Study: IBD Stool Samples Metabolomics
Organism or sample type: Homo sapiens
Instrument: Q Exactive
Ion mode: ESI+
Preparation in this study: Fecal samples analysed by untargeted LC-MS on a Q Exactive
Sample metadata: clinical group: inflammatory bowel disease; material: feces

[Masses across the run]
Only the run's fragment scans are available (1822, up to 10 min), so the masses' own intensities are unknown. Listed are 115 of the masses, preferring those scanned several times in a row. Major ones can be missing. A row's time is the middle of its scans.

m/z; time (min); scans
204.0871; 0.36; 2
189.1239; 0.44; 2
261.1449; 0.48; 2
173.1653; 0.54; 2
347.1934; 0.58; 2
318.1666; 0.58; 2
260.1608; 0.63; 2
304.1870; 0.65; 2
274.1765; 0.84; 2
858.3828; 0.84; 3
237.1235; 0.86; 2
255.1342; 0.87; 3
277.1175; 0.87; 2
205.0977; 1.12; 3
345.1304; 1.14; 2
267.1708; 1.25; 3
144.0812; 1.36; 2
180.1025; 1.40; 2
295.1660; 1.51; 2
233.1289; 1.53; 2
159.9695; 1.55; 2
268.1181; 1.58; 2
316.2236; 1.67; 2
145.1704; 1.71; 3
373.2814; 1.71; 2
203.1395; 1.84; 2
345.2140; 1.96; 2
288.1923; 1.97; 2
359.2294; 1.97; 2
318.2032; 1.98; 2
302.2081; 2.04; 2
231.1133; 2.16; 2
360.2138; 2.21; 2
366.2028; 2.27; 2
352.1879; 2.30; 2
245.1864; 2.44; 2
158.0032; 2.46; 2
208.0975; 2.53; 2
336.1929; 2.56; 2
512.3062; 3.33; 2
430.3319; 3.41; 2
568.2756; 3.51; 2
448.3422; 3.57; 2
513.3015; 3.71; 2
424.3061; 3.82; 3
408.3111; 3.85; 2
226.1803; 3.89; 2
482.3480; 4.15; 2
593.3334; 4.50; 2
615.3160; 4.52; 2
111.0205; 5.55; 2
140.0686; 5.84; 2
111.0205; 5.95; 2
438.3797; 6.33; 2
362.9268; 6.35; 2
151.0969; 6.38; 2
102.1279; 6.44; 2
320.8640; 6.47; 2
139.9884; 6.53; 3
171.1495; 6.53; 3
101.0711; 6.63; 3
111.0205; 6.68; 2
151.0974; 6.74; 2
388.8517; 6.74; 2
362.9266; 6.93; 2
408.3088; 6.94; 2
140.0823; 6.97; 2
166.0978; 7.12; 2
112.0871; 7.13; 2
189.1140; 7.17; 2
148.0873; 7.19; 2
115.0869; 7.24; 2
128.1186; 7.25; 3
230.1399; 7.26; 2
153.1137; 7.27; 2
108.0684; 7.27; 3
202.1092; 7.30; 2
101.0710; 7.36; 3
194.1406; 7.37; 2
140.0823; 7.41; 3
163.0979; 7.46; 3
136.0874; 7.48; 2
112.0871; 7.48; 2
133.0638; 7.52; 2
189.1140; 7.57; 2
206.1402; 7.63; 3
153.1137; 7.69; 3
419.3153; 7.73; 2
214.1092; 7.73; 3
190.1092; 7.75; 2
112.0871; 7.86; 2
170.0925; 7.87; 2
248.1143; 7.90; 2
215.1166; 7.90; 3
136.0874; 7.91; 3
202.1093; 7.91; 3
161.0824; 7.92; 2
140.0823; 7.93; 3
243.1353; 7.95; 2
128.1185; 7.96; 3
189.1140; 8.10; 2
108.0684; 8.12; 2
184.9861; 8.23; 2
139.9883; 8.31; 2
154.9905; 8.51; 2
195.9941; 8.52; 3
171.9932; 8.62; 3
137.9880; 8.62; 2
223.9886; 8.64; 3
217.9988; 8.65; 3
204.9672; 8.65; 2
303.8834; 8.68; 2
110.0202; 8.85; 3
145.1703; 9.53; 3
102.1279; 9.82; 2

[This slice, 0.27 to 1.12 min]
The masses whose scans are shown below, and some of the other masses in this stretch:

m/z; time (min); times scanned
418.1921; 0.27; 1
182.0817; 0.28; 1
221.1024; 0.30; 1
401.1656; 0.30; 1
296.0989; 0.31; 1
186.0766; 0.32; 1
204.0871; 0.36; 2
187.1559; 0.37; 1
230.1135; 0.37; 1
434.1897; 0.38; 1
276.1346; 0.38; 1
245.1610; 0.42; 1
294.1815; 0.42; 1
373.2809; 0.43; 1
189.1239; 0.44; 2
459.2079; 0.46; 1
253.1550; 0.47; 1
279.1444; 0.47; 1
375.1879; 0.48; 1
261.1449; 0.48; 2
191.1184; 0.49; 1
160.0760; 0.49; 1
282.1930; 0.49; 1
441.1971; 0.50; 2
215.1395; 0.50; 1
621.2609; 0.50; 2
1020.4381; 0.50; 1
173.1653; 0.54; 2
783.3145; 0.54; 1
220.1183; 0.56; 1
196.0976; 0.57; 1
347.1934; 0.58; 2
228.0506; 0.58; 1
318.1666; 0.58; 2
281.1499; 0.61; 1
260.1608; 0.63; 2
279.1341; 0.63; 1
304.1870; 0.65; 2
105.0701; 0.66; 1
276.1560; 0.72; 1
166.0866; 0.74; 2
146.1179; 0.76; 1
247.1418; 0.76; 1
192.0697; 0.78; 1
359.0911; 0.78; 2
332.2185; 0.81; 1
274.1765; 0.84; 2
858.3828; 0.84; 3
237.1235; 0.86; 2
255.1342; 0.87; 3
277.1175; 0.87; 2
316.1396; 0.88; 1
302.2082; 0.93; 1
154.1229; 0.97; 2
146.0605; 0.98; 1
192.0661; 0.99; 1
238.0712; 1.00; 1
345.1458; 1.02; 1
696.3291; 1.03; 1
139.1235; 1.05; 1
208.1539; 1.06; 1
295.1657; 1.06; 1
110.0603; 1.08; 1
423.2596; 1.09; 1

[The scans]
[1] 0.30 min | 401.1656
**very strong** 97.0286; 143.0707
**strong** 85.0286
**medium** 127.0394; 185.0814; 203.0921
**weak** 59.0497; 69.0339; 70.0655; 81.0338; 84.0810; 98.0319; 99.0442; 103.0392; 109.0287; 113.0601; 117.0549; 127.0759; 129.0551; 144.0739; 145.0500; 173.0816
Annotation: Likely formula C15H28O12 ([M+H]+, ion C15H29O12+).
Peak formulas, by exact mass:
  203.0921 C9H15O5+ loss of C6H14O7
  185.0814 C9H13O4+
  173.0816 C8H13O4+
  145.0500 C6H9O4+
  143.0707 C7H11O3+
  129.0551 C6H9O3+
  127.0759 C7H11O2+
  127.0394 C6H7O3+
  117.0549 C5H9O3+
  113.0601 C6H9O2+
  109.0287 C6H5O2+
  103.0392 C4H7O3+
  99.0442 C5H7O2+
  97.0286 C5H5O2+
  85.0286 C4H5O2+
  81.0338 C5H5O+
  69.0339 C4H5O+
  59.0497 C3H7O+

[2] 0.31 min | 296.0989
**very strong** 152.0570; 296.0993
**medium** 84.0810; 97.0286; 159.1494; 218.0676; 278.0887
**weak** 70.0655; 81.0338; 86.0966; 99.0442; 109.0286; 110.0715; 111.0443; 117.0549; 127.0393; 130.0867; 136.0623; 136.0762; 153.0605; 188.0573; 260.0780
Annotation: Precursor loses H2O to 278.0887. Formula candidates: C11H14N5O5+ 0.66; C11H22NO4S2+ 0.09. Top candidate: [M+H]+ of C11H13N5O5. If C11H14N5O5+: fragment formulas: 278.0887 C11H12N5O4+, 260.0780 C11H10N5O3+, 218.0676 C9H8N5O2+, 188.0573 C8H6N5O+, 152.0570 C5H6N5O+, 136.0762 C8H10NO+, 136.0623 C5H6N5+, 127.0393 C6H7O3+, 117.0549 C5H9O3+, 111.0443 C6H7O2+, 99.0442 C5H7O2+, 97.0286 C5H5O2+, 84.0810 C5H10N+, 70.0655 C4H8N+.

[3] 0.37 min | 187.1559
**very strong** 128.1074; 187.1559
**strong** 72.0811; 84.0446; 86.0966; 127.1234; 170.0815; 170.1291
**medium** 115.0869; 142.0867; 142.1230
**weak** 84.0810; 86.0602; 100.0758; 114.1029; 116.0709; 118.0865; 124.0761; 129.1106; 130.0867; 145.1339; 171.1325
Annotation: Tentatively C3:0 Agmatine, CCC(=O)NCCCCNC(=N)N or a related isomer (C8H18N4O, [M+H]+).
Ranked candidates for C8H18N4O [M+H]+:
  C3:0 Agmatine, CCC(=O)NCCCCNC(=N)N 0.34
  none of these 0.66
Peak formulas, by exact mass:
  187.1559 C8H19N4O+ precursor
  170.1291 C8H16N3O+ loss of NH3
  145.1339 C7H17N2O+ loss of CH2N2
  128.1074 C7H14NO+ loss of CH5N3
  127.1234 C7H15N2+ loss of CH4N2O
  115.0869 C5H11N2O+ loss of C3H8N2
  114.1029 C5H12N3+ loss of C3H7NO
  100.0758 C5H10NO+ loss of C3H9N3
  86.0966 C5H12N+ loss of C3H7N3O
  86.0602 C4H8NO+ loss of C4H11N3
  84.0810 C5H10N+ loss of C3H9N3O
  84.0446 C4H6NO+ loss of C4H13N3
  72.0811 C4H10N+ loss of C4H9N3O

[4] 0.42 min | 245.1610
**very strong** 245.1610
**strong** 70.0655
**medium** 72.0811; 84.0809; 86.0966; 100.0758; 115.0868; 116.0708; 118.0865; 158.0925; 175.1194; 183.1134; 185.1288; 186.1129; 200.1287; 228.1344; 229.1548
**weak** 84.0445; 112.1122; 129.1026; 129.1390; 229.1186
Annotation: Tentatively C4:0 N-Acyl Arginine, CCCC(=O)NC(CCCNC(=N)N)C(=O)O or a related isomer (C10H20N4O3, [M+H]+). This structure is predicted, not taken from a compound database. Likely class: Carboxylic acids and derivatives.
Peak formulas, by exact mass:
  245.1610 C10H21N4O3+ precursor
  228.1344 C10H18N3O3+ loss of NH3
  186.1129 C9H16NO3+ loss of CH5N3
  185.1288 C9H17N2O2+ loss of CH4N2O
  183.1134 C9H15N2O2+ loss of CH6N2O
  175.1194 C6H15N4O2+ loss of C4H6O
  158.0925 C6H12N3O2+ loss of C4H9NO
  129.1390 C7H17N2+ loss of C3H4N2O3
  129.1026 C6H13N2O+ loss of C4H8N2O2
  118.0865 C5H12NO2+ loss of C5H9N3O
  116.0708 C5H10NO2+ loss of C5H11N3O
  115.0868 C5H11N2O+ loss of C5H10N2O2
  112.1122 C7H14N+ loss of C3H7N3O3
  100.0758 C5H10NO+ loss of C5H11N3O2
  86.0966 C5H12N+ loss of C5H9N3O3
  84.0809 C5H10N+ loss of C5H11N3O3
  84.0445 C4H6NO+ loss of C6H15N3O2
  72.0811 C4H10N+ loss of C6H11N3O3
  70.0655 C4H8N+ loss of C6H13N3O3

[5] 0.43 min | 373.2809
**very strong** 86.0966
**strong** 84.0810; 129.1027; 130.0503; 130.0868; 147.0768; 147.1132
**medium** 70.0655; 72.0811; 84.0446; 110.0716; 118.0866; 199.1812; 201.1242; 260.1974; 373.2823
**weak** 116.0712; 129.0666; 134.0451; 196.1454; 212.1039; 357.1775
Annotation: Tentatively leucylisoleucyllysine, CCC(C)C(NC(=O)C(N)CC(C)C)C(=O)NC(CCCCN)C(=O)O or a related isomer (C18H36N4O4, [M+H]+). Likely class: Polypeptides.
Peak formulas, by exact mass:
  373.2823 C18H37N4O4+ precursor
  260.1974 C12H26N3O3+ loss of C6H11NO
  201.1242 C9H17N2O3+ loss of C9H20N2O
  199.1812 C11H23N2O+ loss of C7H14N2O3
  196.1454 C10H18N3O+ loss of C8H19NO3
  147.1132 C6H15N2O2+
  147.0768 C5H11N2O3+
  134.0451 C4H8NO4+
  130.0868 C6H12NO2+
  130.0503 C5H8NO3+
  129.1027 C6H13N2O+
  129.0666 C5H9N2O2+
  118.0866 C5H12NO2+
  116.0712 C5H10NO2+
  110.0716 C5H8N3+
  86.0966 C5H12N+
  84.0810 C5H10N+
  84.0446 C4H6NO+
  72.0811 C4H10N+
  70.0655 C4H8N+

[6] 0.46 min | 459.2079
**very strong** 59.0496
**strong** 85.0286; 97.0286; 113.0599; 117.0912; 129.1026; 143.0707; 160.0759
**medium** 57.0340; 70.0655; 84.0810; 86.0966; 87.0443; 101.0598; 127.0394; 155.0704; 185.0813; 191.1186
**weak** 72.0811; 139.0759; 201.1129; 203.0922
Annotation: Small ions: 155.0704 C8H11O3+, 143.0707 C7H11O3+, 139.0759 C8H11O2+, 129.1026 C6H13N2O+, 127.0394 C6H7O3+, 117.0912 C6H13O2+, 113.0599 C6H9O2+, 101.0598 C5H9O2+, 97.0286 C5H5O2+, 87.0443 C4H7O2+, 86.0966 C5H12N+, 85.0286 C4H5O2+, 84.0810 C5H10N+, 72.0811 C4H10N+, 70.0655 C4H8N+, 59.0496 C3H7O+, 57.0340 C3H5O+. Commonly read as 84.0810 (lysine or pipecolate immonium), though other structures fit.

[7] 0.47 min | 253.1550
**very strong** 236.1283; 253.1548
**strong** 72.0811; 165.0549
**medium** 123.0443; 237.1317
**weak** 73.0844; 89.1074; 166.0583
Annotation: [M+H]+ of C13H20N2O3, probably N-(4-aminobutyl)-3-(3,4-dihydroxyphenyl)propanimidic acid, NCCCCNC(=O)CCc1ccc(O)c(O)c1. Likely class: Phenols.
Ranked candidates for C13H20N2O3 [M+H]+:
  N-(4-aminobutyl)-3-(3,4-dihydroxyphenyl)propanimidic acid, NCCCCNC(=O)CCc1ccc(O)c(O)c1 0.77
  none of these 0.23
Peak formulas, by exact mass:
  253.1548 C13H21N2O3+ precursor
  236.1283 C13H18NO3+ loss of NH3
  165.0549 C9H9O3+ from *C(=O)CCc1ccc(O)c(O)c1
  123.0443 C7H7O2+ from *Cc1ccc(O)c(O)c1
  72.0811 C4H10N+ from *CCCCN

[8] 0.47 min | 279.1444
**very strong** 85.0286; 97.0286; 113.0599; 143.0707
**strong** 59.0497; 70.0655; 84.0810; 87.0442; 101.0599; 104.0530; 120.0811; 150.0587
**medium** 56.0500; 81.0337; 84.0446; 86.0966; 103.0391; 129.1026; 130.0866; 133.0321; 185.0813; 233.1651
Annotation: Small ions: 143.0707 C7H11O3+, 130.0866 C6H12NO2+, 129.1026 C6H13N2O+, 120.0811 C8H10N+, 113.0599 C6H9O2+, 103.0391 C4H7O3+, 101.0599 C5H9O2+, 87.0442 C4H7O2+, 86.0966 C5H12N+, 85.0286 C4H5O2+, 84.0810 C5H10N+, 84.0446 C4H6NO+, 70.0655 C4H8N+, 59.0497 C3H7O+, 56.0500 C3H6N+. Commonly read as 120.0811 (phenylalanine immonium), 86.0966 (leucine or isoleucine immonium), 84.0810 (lysine or pipecolate immonium), though other structures fit.

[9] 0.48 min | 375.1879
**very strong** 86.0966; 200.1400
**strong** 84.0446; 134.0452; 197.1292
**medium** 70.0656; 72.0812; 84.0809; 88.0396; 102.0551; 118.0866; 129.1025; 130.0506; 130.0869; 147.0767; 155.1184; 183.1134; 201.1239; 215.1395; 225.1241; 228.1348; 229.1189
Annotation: Tentatively Leu-Asp-Gln, CC(C)CC(N)C(=O)NC(CC(=O)O)C(=O)NC(CCC(N)=O)C(=O)O or a related isomer (C15H26N4O7, [M+H]+).
Peak formulas, by exact mass:
  229.1189 C10H17N2O4+ loss of C5H10N2O3
  228.1348 C10H18N3O3+ loss of C5H9NO4
  225.1241 C11H17N2O3+ loss of C4H10N2O4
  215.1395 C10H19N2O3+ loss of C5H8N2O4
  201.1239 C9H17N2O3+ loss of C6H10N2O4
  200.1400 C9H18N3O2+ loss of C6H9NO5
  197.1292 C10H17N2O2+ loss of C5H10N2O5
  183.1134 C9H15N2O2+ loss of C6H12N2O5
  155.1184 C8H15N2O+
  147.0767 C5H11N2O3+
  134.0452 C4H8NO4+
  130.0869 C6H12NO2+
  130.0506 C5H8NO3+
  129.1025 C6H13N2O+
  118.0866 C5H12NO2+
  102.0551 C4H8NO2+
  88.0396 C3H6NO2+
  86.0966 C5H12N+
  84.0809 C5H10N+
  84.0446 C4H6NO+
  72.0812 C4H10N+
  70.0656 C4H8N+

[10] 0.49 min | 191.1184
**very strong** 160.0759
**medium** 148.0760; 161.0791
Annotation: [M+H]+ of C11H14N2O, probably N-Methylserotonin, CNCCc1c[nH]c2ccc(O)cc12. Likely class: Indoles and derivatives.
Ranked candidates for C11H14N2O [M+H]+:
  N-Methylserotonin, CNCCc1c[nH]c2ccc(O)cc12 0.78
  none of these 0.22
Peak formulas, by exact mass:
  160.0759 C10H10NO+ loss of CH5N
  148.0760 C9H10NO+ loss of C2H5N

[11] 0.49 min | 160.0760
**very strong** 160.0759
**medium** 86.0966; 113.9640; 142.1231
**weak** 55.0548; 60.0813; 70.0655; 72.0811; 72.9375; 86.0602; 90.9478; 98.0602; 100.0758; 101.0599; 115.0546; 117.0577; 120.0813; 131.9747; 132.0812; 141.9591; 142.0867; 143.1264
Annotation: Composition C10H10NO+; not identified further. This scan alone may not settle the call.

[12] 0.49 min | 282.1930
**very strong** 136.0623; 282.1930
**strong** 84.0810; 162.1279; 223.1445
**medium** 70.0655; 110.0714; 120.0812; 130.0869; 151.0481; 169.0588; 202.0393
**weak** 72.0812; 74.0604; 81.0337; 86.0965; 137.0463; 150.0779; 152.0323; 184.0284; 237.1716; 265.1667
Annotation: Formula candidates: C13H24N5O2+ 0.78. Top candidate: [M+H]+ of C13H23N5O2. If C13H24N5O2+: assigned ions: 265.1667 C13H21N4O2+, 237.1716 C12H21N4O+, 223.1445 C12H19N2O2+, 162.1279 C11H16N+, 150.0779 C6H8N5+, 137.0463 C5H5N4O+, 136.0623 C5H6N5+, 130.0869 C6H12NO2+, 120.0812 C8H10N+, 110.0714 C5H8N3+, 86.0965 C5H12N+, 84.0810 C5H10N+, 81.0337 C5H5O+, 74.0604 C3H8NO+, 72.0812 C4H10N+, 70.0655 C4H8N+.

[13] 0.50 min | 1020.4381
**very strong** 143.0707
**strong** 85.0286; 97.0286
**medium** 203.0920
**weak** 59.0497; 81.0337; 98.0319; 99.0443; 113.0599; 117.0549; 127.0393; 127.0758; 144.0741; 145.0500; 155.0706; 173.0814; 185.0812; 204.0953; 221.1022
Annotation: Small ions: 143.0707 C7H11O3+, 127.0393 C6H7O3+, 113.0599 C6H9O2+, 97.0286 C5H5O2+, 85.0286 C4H5O2+.

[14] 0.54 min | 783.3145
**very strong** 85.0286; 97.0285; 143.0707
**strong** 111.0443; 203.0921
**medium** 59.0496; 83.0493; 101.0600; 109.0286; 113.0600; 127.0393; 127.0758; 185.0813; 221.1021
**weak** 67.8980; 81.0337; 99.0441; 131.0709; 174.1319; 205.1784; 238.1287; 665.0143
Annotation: Small ions: 143.0707 C7H11O3+, 131.0709 C6H11O3+, 127.0758 C7H11O2+, 127.0393 C6H7O3+, 113.0600 C6H9O2+, 111.0443 C6H7O2+, 109.0286 C6H5O2+, 101.0600 C5H9O2+, 99.0441 C5H7O2+, 97.0285 C5H5O2+, 85.0286 C4H5O2+, 83.0493 C5H7O+, 81.0337 C5H5O+, 59.0496 C3H7O+.

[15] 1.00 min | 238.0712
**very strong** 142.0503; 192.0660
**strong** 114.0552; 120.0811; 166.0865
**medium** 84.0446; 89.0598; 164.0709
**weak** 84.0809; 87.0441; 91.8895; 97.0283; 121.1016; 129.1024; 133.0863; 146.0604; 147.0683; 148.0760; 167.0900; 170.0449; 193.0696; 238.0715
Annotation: Tentatively O=C(CN1C(=O)CCC1C(=O)O)c1ccco1 (C11H11NO5, [M+H]+). Likely class: Carboxylic acids and derivatives.
Ranked candidates for C11H11NO5 [M+H]+:
  O=C(CN1C(=O)CCC1C(=O)O)c1ccco1 0.66
  none of these 0.34
Peak formulas, by exact mass:
  238.0715 C11H12NO5+ precursor
  192.0660 C10H10NO3+ loss of CH2O2
  170.0449 C7H8NO4+ loss of C4H4O
  166.0865 C9H12NO2+ loss of C2O3
  164.0709 C9H10NO2+ loss of C2H2O3
  148.0760 C9H10NO+ loss of C2H2O4
  146.0604 C9H8NO+ loss of C2H4O4
  142.0503 C6H8NO3+ loss of C5H4O2
  120.0811 C8H10N+ loss of C3H2O5
  114.0552 C5H8NO2+ loss of C6H4O3
  87.0441 C4H7O2+ loss of C7H5NO3
  84.0446 C4H6NO+ loss of C7H6O4

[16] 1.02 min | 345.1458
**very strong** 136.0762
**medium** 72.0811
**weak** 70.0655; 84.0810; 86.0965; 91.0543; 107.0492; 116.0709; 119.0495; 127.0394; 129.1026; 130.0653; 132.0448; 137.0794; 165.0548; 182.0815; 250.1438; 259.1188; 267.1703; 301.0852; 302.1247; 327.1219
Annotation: Tentatively Tyr-Tyr, NC(Cc1ccc(O)cc1)C(=O)NC(Cc1ccc(O)cc1)C(=O)O or a related isomer (C18H20N2O5, [M+H]+). Likely class: Carboxylic acids and derivatives. This scan alone may not settle the call.
Peak formulas, by exact mass:
  136.0762 C8H10NO+
  132.0448 C8H6NO+
  119.0495 C8H7O+
  91.0543 C7H7+
  86.0965 C5H12N+
  84.0810 C5H10N+
  72.0811 C4H10N+

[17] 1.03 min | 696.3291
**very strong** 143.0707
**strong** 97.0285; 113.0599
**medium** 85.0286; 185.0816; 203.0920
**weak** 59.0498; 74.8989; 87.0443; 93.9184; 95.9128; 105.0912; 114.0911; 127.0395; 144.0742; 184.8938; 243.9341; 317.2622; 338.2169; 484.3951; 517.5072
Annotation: Likely formula C27H50O19 ([M+NH4]+, ion C27H54NO19+).
Peak formulas, by exact mass:
  338.2169 C15H32NO7+
  203.0920 C9H15O5+
  185.0816 C9H13O4+
  143.0707 C7H11O3+
  127.0395 C6H7O3+
  113.0599 C6H9O2+
  105.0912 C5H13O2+
  97.0285 C5H5O2+
  87.0443 C4H7O2+
  85.0286 C4H5O2+
  59.0498 C3H7O+

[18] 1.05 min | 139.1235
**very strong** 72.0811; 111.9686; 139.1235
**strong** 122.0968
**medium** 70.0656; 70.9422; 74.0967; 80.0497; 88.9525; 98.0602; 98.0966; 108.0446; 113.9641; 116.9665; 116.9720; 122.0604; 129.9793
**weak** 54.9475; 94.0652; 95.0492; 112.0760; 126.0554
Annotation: Composition C8H15N2+; not identified further. This scan alone may not settle the call.

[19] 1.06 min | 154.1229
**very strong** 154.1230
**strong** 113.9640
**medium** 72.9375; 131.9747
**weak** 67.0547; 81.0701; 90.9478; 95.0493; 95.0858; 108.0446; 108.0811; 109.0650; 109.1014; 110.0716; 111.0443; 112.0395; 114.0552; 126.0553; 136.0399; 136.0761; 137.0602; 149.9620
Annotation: Ion formula probably C9H16NO+. This scan alone may not settle the call.

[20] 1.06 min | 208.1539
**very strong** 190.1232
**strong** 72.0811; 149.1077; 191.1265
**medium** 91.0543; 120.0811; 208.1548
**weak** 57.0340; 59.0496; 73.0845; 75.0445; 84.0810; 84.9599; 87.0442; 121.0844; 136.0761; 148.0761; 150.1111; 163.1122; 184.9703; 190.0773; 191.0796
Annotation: Likely formula C12H18N2O ([M+H]+, ion C12H19N2O+). What was isolated is the M+1 isotope of that ion.

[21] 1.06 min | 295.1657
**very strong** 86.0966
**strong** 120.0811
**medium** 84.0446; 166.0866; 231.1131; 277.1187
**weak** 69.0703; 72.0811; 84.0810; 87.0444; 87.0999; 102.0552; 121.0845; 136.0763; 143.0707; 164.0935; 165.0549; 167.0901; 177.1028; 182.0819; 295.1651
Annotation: Tentatively H-Leu-Tyr-OH, CC(C)CC(N)C(=O)NC(Cc1ccc(O)cc1)C(=O)O or a related isomer (C15H22N2O4, [M+H]+). Likely class: Carboxylic acids and derivatives.
Peak formulas, by exact mass:
  295.1651 C15H23N2O4+ precursor
  231.1131 C13H15N2O2+
  182.0819 C9H12NO3+ loss of C6H11NO
  177.1028 C10H13N2O+ loss of C5H10O3
  166.0866 C9H12NO2+ loss of C6H11NO2
  120.0811 C8H10N+ loss of C7H13NO4
  86.0966 C5H12N+
  84.0810 C5H10N+
  84.0446 C4H6NO+
  69.0703 C5H9+

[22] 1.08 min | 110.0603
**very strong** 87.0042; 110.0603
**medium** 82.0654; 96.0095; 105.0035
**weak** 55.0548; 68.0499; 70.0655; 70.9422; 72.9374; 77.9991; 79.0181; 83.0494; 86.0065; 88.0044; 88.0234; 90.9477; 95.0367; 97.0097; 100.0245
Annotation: Composition C6H8NO+; not identified further. This scan alone may not settle the call.

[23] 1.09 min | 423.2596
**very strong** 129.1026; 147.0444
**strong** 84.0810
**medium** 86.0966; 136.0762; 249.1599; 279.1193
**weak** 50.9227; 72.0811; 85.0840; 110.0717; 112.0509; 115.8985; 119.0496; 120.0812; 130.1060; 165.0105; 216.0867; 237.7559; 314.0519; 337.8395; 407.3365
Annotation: Likely formula C21H34N4O5 ([M+H]+, ion C21H35N4O5+). This scan alone may not settle the call.
Ranked candidates for C21H34N4O5 [M+H]+:
  Lys-Leu-Tyr, CC(C)CC(NC(=O)C(N)CCCCN)C(=O)NC(Cc1ccc(O)cc1)C(=O)O 0.18
  Lys-Ile-Tyr, CCC(C)C(NC(=O)C(N)CCCCN)C(=O)NC(Cc1ccc(O)cc1)C(=O)O 0.09
  Leu-Lys-Tyr, CC(C)CC(N)C(=O)NC(CCCCN)C(=O)NC(Cc1ccc(O)cc1)C(=O)O 0.08
  none of these 0.65
Peak formulas, by exact mass:
  249.1599 C14H21N2O2+ loss of C7H14N2O3
  216.0867 C9H14NO5+
  147.0444 C9H7O2+
  136.0762 C8H10NO+
  129.1026 C6H13N2O+
  120.0812 C8H10N+
  119.0496 C8H7O+
  112.0509 C4H6N3O+
  110.0717 C5H8N3+
  86.0966 C5H12N+
  84.0810 C5H10N+
  72.0811 C4H10N+

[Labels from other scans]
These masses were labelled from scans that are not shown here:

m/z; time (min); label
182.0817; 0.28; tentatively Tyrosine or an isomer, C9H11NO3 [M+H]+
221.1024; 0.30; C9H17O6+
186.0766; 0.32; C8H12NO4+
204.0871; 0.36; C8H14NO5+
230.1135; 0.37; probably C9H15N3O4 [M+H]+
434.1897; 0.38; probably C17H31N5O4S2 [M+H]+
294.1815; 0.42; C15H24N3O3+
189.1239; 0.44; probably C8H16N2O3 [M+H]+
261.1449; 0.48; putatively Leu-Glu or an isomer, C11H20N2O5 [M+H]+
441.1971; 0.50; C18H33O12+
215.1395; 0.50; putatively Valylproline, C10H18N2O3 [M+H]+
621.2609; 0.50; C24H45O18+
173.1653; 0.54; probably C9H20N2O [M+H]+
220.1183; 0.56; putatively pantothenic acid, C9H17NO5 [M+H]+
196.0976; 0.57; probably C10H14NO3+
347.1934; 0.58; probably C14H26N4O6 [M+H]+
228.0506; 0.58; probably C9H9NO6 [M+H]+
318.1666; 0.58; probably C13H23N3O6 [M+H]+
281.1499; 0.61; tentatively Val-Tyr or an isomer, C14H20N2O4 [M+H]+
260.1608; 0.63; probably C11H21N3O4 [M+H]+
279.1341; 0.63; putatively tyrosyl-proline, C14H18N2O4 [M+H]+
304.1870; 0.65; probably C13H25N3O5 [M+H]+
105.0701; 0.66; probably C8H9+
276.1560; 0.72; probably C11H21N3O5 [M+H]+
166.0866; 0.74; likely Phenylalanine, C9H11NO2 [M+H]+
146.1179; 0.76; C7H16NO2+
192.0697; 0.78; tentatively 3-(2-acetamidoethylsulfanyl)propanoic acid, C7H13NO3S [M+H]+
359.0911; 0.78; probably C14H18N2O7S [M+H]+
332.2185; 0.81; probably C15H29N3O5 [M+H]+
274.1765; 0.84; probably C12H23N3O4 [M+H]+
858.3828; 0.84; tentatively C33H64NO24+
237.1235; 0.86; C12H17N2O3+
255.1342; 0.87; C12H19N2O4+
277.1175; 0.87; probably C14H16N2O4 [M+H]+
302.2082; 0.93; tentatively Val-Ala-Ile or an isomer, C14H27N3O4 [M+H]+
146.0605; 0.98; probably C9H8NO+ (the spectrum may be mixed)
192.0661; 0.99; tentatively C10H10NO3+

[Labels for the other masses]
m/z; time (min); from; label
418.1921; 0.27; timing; probably [M+NH4]+ of the molecule that gives 401.1656 (C15H28O12)
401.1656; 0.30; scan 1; probably C15H28O12 [M+H]+
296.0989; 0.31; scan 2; unassigned
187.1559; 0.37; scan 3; tentatively C3:0 Agmatine or an isomer, C8H18N4O [M+H]+
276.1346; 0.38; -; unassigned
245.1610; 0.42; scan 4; tentatively C4:0 N-Acyl Arginine or an isomer, C10H20N4O3 [M+H]+
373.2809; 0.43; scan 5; tentatively leucylisoleucyllysine or an isomer, C18H36N4O4 [M+H]+
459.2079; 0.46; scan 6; unassigned
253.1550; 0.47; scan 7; likely N-(4-aminobutyl)-3-(3,4-dihydroxyphenyl)propanimidic acid, C13H20N2O3 [M+H]+
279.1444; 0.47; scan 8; unassigned
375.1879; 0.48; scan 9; tentatively Leu-Asp-Gln or an isomer, C15H26N4O7 [M+H]+
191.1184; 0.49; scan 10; likely N-Methylserotonin, C11H14N2O [M+H]+
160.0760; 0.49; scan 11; probably C10H10NO+
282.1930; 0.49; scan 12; unassigned
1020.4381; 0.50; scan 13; unassigned
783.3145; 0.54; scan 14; unassigned
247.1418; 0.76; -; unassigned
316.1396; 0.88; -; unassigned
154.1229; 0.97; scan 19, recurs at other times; tentatively C9H16NO+ (perhaps background, or a peak's tail)
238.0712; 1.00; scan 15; tentatively O=C(CN1C(=O)CCC1C(=O)O)c1ccco1, C11H11NO5 [M+H]+
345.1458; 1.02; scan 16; tentatively Tyr-Tyr or an isomer, C18H20N2O5 [M+H]+
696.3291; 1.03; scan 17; probably C27H50O19 [M+NH4]+
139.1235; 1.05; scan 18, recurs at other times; probably C8H15N2+ (perhaps background, or a peak's tail)
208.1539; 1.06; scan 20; perhaps an isotope peak of C12H19N2O+
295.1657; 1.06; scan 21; tentatively H-Leu-Tyr-OH or an isomer, C15H22N2O4 [M+H]+
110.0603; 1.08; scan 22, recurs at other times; probably C6H8NO+ (perhaps background, or a peak's tail)
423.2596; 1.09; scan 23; probably C21H34N4O5 [M+H]+

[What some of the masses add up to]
- At 0.30 min, 2 masses probably come from one molecule, C15H28O12: 401.1656 [M+H]+ and 418.1921 [M+NH4]+.